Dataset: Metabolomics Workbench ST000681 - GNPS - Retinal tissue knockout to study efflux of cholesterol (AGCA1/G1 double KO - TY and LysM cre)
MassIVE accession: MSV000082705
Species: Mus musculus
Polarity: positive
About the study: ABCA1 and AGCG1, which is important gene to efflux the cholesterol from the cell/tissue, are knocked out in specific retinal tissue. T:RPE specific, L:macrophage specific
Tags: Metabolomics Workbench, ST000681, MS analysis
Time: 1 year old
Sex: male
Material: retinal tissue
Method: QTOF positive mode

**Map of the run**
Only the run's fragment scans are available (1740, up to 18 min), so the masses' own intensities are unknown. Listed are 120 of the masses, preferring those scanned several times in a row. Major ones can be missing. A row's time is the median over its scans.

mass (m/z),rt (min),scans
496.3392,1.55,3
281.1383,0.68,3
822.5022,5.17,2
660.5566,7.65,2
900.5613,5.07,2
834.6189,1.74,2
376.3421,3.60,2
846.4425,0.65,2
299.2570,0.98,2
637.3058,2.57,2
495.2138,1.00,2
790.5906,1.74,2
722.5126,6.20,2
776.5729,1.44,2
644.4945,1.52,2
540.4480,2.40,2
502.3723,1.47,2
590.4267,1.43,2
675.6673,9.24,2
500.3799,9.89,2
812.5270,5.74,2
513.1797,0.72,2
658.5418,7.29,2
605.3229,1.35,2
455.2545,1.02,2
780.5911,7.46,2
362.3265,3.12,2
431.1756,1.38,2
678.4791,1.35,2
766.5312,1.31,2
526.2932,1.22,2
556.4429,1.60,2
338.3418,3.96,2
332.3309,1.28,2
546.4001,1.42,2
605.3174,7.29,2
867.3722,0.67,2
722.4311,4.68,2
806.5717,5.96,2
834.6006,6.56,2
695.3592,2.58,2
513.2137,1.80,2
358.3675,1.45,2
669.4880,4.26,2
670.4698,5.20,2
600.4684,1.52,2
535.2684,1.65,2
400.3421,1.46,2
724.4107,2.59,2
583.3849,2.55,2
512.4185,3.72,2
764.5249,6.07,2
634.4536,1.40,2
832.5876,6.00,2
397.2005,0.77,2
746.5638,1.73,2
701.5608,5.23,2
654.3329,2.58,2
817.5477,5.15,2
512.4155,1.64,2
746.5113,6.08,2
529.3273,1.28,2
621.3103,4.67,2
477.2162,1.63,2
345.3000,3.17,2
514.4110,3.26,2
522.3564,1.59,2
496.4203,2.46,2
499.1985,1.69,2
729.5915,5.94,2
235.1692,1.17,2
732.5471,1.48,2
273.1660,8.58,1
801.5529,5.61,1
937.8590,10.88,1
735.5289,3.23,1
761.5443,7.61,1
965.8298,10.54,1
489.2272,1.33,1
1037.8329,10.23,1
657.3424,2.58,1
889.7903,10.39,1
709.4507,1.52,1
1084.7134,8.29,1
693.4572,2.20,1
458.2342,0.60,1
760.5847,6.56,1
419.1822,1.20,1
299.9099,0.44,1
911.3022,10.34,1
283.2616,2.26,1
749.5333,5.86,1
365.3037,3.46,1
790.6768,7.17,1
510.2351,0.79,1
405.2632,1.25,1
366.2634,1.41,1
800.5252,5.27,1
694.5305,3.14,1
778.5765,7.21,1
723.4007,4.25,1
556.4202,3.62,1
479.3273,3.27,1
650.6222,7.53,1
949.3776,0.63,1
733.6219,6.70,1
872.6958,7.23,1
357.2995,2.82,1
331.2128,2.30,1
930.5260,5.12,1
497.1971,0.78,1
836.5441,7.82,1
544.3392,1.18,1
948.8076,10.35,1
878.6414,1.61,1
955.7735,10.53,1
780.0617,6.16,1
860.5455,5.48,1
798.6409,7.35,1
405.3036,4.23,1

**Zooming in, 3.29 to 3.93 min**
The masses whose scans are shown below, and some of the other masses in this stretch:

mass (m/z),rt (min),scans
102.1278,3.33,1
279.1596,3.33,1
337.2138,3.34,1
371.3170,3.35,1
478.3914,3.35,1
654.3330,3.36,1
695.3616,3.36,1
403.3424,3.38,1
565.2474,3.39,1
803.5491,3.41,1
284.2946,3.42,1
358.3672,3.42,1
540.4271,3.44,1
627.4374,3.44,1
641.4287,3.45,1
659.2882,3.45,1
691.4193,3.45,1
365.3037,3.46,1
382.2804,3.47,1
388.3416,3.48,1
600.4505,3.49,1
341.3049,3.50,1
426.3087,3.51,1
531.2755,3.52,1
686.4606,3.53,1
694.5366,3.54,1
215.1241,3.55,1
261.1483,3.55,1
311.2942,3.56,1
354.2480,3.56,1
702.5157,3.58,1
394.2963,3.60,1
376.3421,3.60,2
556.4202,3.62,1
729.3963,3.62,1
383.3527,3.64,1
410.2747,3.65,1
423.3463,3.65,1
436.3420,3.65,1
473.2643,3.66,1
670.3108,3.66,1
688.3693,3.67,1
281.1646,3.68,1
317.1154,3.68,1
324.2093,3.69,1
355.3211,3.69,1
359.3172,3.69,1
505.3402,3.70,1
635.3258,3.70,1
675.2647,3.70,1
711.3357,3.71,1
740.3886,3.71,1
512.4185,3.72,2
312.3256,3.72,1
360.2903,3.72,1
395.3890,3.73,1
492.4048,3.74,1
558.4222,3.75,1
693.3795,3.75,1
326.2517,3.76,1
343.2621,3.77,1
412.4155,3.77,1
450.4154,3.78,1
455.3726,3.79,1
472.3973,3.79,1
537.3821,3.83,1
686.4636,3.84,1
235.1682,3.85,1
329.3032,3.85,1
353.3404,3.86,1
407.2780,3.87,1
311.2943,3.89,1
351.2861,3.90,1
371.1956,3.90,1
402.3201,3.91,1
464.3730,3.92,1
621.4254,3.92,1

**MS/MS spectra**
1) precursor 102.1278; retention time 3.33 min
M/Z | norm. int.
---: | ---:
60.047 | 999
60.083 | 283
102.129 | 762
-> Ion formula probably C6H16N+. Some main peaks are unassigned, so the spectrum may be mixed.

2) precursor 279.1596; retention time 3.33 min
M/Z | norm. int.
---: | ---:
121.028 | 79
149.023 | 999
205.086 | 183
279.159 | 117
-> [M+H]+ of C16H22O4; a weak lead is Dibutyl phthalate, CCCCOC(=O)c1ccccc1C(=O)OCCCC or something close to it.
Peak assignments:
- m/z 121.028 C7H5O2+
- m/z 149.023 C8H5O3+
- m/z 205.086 C12H13O3+
- m/z 279.159 precursor

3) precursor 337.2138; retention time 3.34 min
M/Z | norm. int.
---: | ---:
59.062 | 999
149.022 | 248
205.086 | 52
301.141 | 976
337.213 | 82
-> Likely metal adduct ion.

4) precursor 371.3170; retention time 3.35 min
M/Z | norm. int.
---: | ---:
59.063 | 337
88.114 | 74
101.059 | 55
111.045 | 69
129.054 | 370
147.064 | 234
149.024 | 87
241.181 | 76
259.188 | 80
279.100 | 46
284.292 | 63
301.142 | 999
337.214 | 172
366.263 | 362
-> Ion formula probably C22H43O4+. Another ion of the same compound would help confirm this. Some main peaks are unassigned, so the spectrum may be mixed.

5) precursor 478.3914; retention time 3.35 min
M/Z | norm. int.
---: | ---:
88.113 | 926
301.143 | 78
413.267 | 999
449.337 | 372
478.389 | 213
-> Ion formula probably C29H52NO4+. This scan alone may not settle the call. Some main peaks are unassigned, so the spectrum may be mixed.

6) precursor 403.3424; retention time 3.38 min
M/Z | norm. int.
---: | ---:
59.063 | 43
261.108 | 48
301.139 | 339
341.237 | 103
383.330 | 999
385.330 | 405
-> Composition C23H47O5+; not identified further. This scan alone may not settle the call. Some main peaks are unassigned, so the spectrum may be mixed.

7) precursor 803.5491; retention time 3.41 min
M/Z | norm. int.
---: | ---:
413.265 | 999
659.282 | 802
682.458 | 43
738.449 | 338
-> Ion formula probably C48H76NaO8+. This scan alone may not settle the call.

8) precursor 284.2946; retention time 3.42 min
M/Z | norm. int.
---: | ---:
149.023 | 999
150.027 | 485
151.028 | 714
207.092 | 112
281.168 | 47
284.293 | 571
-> Ion formula probably C18H38NO+. Some main peaks are unassigned, so the spectrum may be mixed.

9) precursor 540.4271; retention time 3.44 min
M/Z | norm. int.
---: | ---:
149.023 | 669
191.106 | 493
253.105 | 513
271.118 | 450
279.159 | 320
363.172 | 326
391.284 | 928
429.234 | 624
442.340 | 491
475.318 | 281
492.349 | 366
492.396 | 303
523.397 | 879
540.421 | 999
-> Neutral losses: NH3 to 523.397. Formula: undetermined. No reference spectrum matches.

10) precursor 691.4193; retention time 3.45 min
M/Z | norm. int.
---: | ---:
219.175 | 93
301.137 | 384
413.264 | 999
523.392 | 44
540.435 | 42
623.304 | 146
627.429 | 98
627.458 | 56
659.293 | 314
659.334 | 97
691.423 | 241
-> Likely formula C40H60O8 ([M+Na]+, ion C40H60NaO8+). This scan alone may not settle the call.
Possible structures for C40H60O8 [M+Na]+ (probability):
- CCC(C)C(=O)c1c(O)c(CC=C(C)C)c(O)c(C(CCCCC(C)C)c2c(O)c(CC=C(C)C)c(O)c(C(O)C(C)CC)c2O)c1O (in silico) (10%)
- something else (90%)
Peak assignments:
- m/z 219.175 C15H23O+
- m/z 413.264 C24H38NaO4+
- m/z 627.429 C38H59O7+
- m/z 691.423 precursor

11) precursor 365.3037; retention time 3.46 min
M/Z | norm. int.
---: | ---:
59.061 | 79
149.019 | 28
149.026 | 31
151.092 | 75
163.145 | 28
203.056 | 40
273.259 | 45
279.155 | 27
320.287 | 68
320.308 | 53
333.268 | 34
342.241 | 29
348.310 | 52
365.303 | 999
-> Low-mass fragments fit 59.061 C2H7N2+. Formula: undetermined. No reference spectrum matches.

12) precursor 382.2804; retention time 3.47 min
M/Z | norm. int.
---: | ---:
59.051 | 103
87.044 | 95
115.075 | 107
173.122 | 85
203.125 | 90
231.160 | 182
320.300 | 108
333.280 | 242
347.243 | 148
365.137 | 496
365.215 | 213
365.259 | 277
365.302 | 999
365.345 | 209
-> Neutral losses: H2O + NH3 to 347.243. Low-mass fragments fit 87.044 C4H7O2+. Formula: undetermined. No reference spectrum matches.

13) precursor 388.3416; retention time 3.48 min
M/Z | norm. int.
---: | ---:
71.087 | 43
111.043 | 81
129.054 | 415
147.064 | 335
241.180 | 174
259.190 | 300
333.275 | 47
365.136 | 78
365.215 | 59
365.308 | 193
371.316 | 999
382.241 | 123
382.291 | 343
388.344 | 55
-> [M+NH4]+ of C22H42O4; probably Di(2-ethylhexyl) adipate, CCCCC(CC)COC(=O)CCCCC(=O)OCC(CC)CCCC or a near isomer. Likely class: Fatty Acyls.
Possible structures for C22H42O4 [M+NH4]+ (probability):
- Di(2-ethylhexyl) adipate, CCCCC(CC)COC(=O)CCCCC(=O)OCC(CC)CCCC (40%)
- Dioctyl adipate, CCCCCCCCOC(=O)CCCCC(=O)OCCCCCCCC (7%)
- something else (53%)
Peak assignments:
- m/z 111.043 C6H7O2+
- m/z 129.054 C6H9O3+
- m/z 147.064 C6H11O4+
- m/z 259.190 C14H27O4+
- m/z 371.316 C22H43O4+
- m/z 388.344 precursor

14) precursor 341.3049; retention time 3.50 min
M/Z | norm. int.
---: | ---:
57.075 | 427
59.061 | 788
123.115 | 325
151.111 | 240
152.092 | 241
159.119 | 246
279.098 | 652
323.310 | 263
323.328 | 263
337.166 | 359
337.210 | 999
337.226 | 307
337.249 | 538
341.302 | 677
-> Low-mass fragments fit 59.061 C2H7N2+. Formula: undetermined. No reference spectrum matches.

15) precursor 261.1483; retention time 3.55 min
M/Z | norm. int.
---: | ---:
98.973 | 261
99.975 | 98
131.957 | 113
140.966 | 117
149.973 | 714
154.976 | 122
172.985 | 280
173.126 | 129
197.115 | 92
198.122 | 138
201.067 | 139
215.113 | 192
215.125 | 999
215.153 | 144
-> Ion formula probably C16H21O3+. This scan alone may not settle the call. Some main peaks are unassigned, so the spectrum may be mixed.

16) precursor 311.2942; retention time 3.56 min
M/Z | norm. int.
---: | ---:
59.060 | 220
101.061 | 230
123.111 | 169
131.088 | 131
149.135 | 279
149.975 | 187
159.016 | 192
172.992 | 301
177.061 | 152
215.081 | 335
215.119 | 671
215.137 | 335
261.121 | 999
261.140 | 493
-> Low-mass fragments fit 101.061 C5H9O2+, 59.060 C2H7N2+. Formula: undetermined. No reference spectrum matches.

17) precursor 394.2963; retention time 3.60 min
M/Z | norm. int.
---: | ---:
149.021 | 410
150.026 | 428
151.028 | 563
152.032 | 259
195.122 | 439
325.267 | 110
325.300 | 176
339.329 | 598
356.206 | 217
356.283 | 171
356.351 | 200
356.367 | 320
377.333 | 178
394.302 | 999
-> Formula: undetermined. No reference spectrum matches.

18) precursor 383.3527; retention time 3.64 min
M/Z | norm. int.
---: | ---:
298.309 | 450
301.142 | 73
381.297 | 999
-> Ion formula probably C24H47O3+. Another ion of the same compound would help confirm this. Some main peaks are unassigned, so the spectrum may be mixed.

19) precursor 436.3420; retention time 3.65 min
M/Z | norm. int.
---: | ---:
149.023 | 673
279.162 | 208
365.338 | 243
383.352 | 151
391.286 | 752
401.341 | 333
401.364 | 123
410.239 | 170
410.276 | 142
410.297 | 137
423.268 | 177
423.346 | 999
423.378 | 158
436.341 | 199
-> Ion formula probably C26H46NO4+. Some main peaks are unassigned, so the spectrum may be mixed.

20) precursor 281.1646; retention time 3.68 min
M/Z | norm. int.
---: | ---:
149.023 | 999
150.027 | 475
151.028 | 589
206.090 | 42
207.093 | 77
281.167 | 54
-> Ion formula probably C16H23O4+. The selected precursor is its M+2 isotope peak.

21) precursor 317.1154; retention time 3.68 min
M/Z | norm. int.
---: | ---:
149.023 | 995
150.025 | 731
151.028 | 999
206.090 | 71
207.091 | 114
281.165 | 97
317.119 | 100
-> Composition C16H22KO4+; not identified further. Some main peaks are unassigned, so the spectrum may be mixed.

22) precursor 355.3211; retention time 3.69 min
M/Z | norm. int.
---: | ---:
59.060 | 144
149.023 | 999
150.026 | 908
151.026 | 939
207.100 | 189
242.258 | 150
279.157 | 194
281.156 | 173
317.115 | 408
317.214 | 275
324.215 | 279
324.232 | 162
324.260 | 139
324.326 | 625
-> Ion formula probably C22H43O3+. Some main peaks are unassigned, so the spectrum may be mixed.

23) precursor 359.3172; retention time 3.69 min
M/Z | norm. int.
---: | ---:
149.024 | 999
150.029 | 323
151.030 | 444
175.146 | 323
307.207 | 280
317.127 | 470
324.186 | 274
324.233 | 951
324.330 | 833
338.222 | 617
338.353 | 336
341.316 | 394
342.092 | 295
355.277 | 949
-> Ion formula probably C21H43O4+. This scan alone may not settle the call. Some main peaks are unassigned, so the spectrum may be mixed.

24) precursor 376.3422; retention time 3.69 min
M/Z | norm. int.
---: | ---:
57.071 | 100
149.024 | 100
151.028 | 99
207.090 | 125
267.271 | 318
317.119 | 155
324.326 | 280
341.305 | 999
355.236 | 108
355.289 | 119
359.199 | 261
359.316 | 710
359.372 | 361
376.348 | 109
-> Ion formula probably C21H46NO4+.

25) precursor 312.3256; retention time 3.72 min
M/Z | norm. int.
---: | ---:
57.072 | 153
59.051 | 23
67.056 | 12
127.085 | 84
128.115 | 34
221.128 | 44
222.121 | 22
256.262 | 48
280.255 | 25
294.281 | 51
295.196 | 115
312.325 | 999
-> Ion formula probably C20H42NO+. Possibly formed in the source.

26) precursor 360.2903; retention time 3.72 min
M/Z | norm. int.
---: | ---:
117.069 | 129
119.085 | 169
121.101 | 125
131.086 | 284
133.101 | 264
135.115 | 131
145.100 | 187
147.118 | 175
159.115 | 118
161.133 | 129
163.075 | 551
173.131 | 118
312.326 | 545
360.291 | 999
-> Composition C23H38NO2+; not identified further.
Peak assignments:
- m/z 117.069 C9H9+
- m/z 119.085 C9H11+
- m/z 121.101 C9H13+
- m/z 131.086 C10H11+
- m/z 133.101 C10H13+
- m/z 145.100 C11H13+
- m/z 147.118 C11H15+
- m/z 161.133 C12H17+
- m/z 163.075 C10H11O2+
- m/z 173.131 C13H17+
- m/z 360.291 precursor

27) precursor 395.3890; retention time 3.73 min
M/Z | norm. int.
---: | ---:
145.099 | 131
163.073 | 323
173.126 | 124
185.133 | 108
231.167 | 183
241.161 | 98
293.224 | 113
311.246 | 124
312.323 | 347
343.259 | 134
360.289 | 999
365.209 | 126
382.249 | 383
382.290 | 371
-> Ion formula probably C26H51O2+. Another ion of the same compound would help confirm this. Some main peaks are unassigned, so the spectrum may be mixed.

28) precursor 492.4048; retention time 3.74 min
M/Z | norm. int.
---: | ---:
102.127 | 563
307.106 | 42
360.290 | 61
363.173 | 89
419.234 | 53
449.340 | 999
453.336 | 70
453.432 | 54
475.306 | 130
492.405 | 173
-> Ion formula probably C30H54NO4+. This scan alone may not settle the call. Some main peaks are unassigned, so the spectrum may be mixed.

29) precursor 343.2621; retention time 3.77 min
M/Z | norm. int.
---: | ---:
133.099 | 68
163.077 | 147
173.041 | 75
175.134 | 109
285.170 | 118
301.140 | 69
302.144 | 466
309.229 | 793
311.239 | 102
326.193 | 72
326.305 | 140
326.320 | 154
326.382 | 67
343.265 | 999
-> Formula: undetermined. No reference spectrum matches.

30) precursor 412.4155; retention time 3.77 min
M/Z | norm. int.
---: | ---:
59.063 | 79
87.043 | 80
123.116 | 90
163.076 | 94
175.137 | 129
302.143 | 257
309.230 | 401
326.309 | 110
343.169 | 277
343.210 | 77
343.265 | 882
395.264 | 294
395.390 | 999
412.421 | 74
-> Ion formula probably C26H54NO2+. Some main peaks are unassigned, so the spectrum may be mixed.

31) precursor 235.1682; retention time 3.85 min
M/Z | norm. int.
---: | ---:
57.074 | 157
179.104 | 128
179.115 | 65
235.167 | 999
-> Ion formula probably C15H23O2+.

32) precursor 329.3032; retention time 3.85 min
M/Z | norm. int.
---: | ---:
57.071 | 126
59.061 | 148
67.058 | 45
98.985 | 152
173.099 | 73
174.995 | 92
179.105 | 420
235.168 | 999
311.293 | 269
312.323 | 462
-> Ion formula probably C20H41O3+. This scan alone may not settle the call. Some main peaks are unassigned, so the spectrum may be mixed.

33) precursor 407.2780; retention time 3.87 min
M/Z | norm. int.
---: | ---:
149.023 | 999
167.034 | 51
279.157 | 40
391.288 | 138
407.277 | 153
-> Likely formula C24H38O5 ([M+H]+, ion C24H39O5+). Likely class: Benzene and substituted derivatives.
Peak assignments:
- m/z 149.023 C8H5O3+
- m/z 167.034 C8H7O4+
- m/z 279.157 C16H23O4+
- m/z 407.277 precursor

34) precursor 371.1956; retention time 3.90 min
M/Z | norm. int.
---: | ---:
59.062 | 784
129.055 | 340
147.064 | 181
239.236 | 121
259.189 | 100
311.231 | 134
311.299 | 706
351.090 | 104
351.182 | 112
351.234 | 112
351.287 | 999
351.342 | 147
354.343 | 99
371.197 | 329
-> Low-mass fragments fit 129.055 C6H9O3+. Formula: undetermined. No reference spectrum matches.

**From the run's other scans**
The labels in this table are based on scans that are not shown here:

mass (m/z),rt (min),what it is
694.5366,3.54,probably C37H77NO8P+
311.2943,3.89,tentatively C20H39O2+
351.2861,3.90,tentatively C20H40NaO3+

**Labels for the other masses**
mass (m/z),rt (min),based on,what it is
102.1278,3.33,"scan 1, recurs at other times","tentatively C6H16N+ (the spectrum may be mixed) (perhaps background, or a peak's tail)"
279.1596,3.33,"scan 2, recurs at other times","tentatively Dibutyl phthalate or an isomer, C16H22O4 [M+H]+, usually a lab contaminant (perhaps background, or a peak's tail)"
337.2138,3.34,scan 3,probably a metal adduct ion
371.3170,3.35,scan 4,tentatively C22H43O4+ (the spectrum may be mixed)
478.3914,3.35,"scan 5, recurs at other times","tentatively C29H52NO4+ (the spectrum may be mixed) (perhaps background, or a peak's tail)"
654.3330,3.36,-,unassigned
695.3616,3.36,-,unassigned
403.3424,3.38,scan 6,probably C23H47O5+ (the spectrum may be mixed)
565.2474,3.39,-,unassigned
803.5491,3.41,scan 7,tentatively C48H76NaO8+
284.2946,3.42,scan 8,tentatively C18H38NO+ (the spectrum may be mixed)
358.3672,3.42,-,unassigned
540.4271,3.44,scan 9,unassigned
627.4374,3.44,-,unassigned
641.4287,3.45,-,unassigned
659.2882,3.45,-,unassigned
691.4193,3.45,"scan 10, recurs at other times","probably C40H60O8 [M+Na]+ (perhaps background, or a peak's tail)"
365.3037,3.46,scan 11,unassigned
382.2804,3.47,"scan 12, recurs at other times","unassigned (perhaps background, or a peak's tail)"
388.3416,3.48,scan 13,"likely Di(2-ethylhexyl) adipate or an isomer, C22H42O4 [M+NH4]+, usually a lab contaminant"
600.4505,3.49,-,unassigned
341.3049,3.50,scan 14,unassigned
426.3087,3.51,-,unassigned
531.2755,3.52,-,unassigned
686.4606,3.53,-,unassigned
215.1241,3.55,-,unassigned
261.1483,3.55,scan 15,tentatively C16H21O3+ (the spectrum may be mixed)
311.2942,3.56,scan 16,unassigned
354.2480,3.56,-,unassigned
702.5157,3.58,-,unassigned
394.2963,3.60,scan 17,unassigned
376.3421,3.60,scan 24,tentatively C21H46NO4+
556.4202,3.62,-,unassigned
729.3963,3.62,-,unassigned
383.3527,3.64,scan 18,tentatively C24H47O3+ (the spectrum may be mixed)
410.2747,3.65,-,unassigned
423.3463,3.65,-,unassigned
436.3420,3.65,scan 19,tentatively C26H46NO4+ (the spectrum may be mixed)
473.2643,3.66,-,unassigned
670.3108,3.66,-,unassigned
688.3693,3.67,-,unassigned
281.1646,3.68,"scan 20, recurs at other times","perhaps an isotope peak of C16H23O4+ (perhaps background, or a peak's tail)"
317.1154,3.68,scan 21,probably C16H22KO4+ (the spectrum may be mixed)
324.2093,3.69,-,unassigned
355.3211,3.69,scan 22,tentatively C22H43O3+ (the spectrum may be mixed)
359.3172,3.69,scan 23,tentatively C21H43O4+ (the spectrum may be mixed)
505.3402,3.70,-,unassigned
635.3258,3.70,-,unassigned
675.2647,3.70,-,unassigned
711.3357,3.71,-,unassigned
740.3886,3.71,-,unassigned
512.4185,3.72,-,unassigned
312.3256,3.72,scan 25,tentatively C20H42NO+
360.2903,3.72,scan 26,C23H38NO2+
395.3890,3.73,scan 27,tentatively C26H51O2+ (the spectrum may be mixed)
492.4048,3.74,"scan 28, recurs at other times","tentatively C30H54NO4+ (the spectrum may be mixed) (perhaps background, or a peak's tail)"
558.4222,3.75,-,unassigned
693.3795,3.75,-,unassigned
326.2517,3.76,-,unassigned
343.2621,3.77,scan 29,unassigned
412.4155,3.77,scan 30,tentatively C26H54NO2+ (the spectrum may be mixed)
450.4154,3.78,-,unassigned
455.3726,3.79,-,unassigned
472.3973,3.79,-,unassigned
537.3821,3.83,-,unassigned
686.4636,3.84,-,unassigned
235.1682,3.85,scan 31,tentatively C15H23O2+
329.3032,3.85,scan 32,tentatively C20H41O3+ (the spectrum may be mixed)
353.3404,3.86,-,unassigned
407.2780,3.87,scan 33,probably C24H38O5 [M+H]+
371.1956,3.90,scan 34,unassigned
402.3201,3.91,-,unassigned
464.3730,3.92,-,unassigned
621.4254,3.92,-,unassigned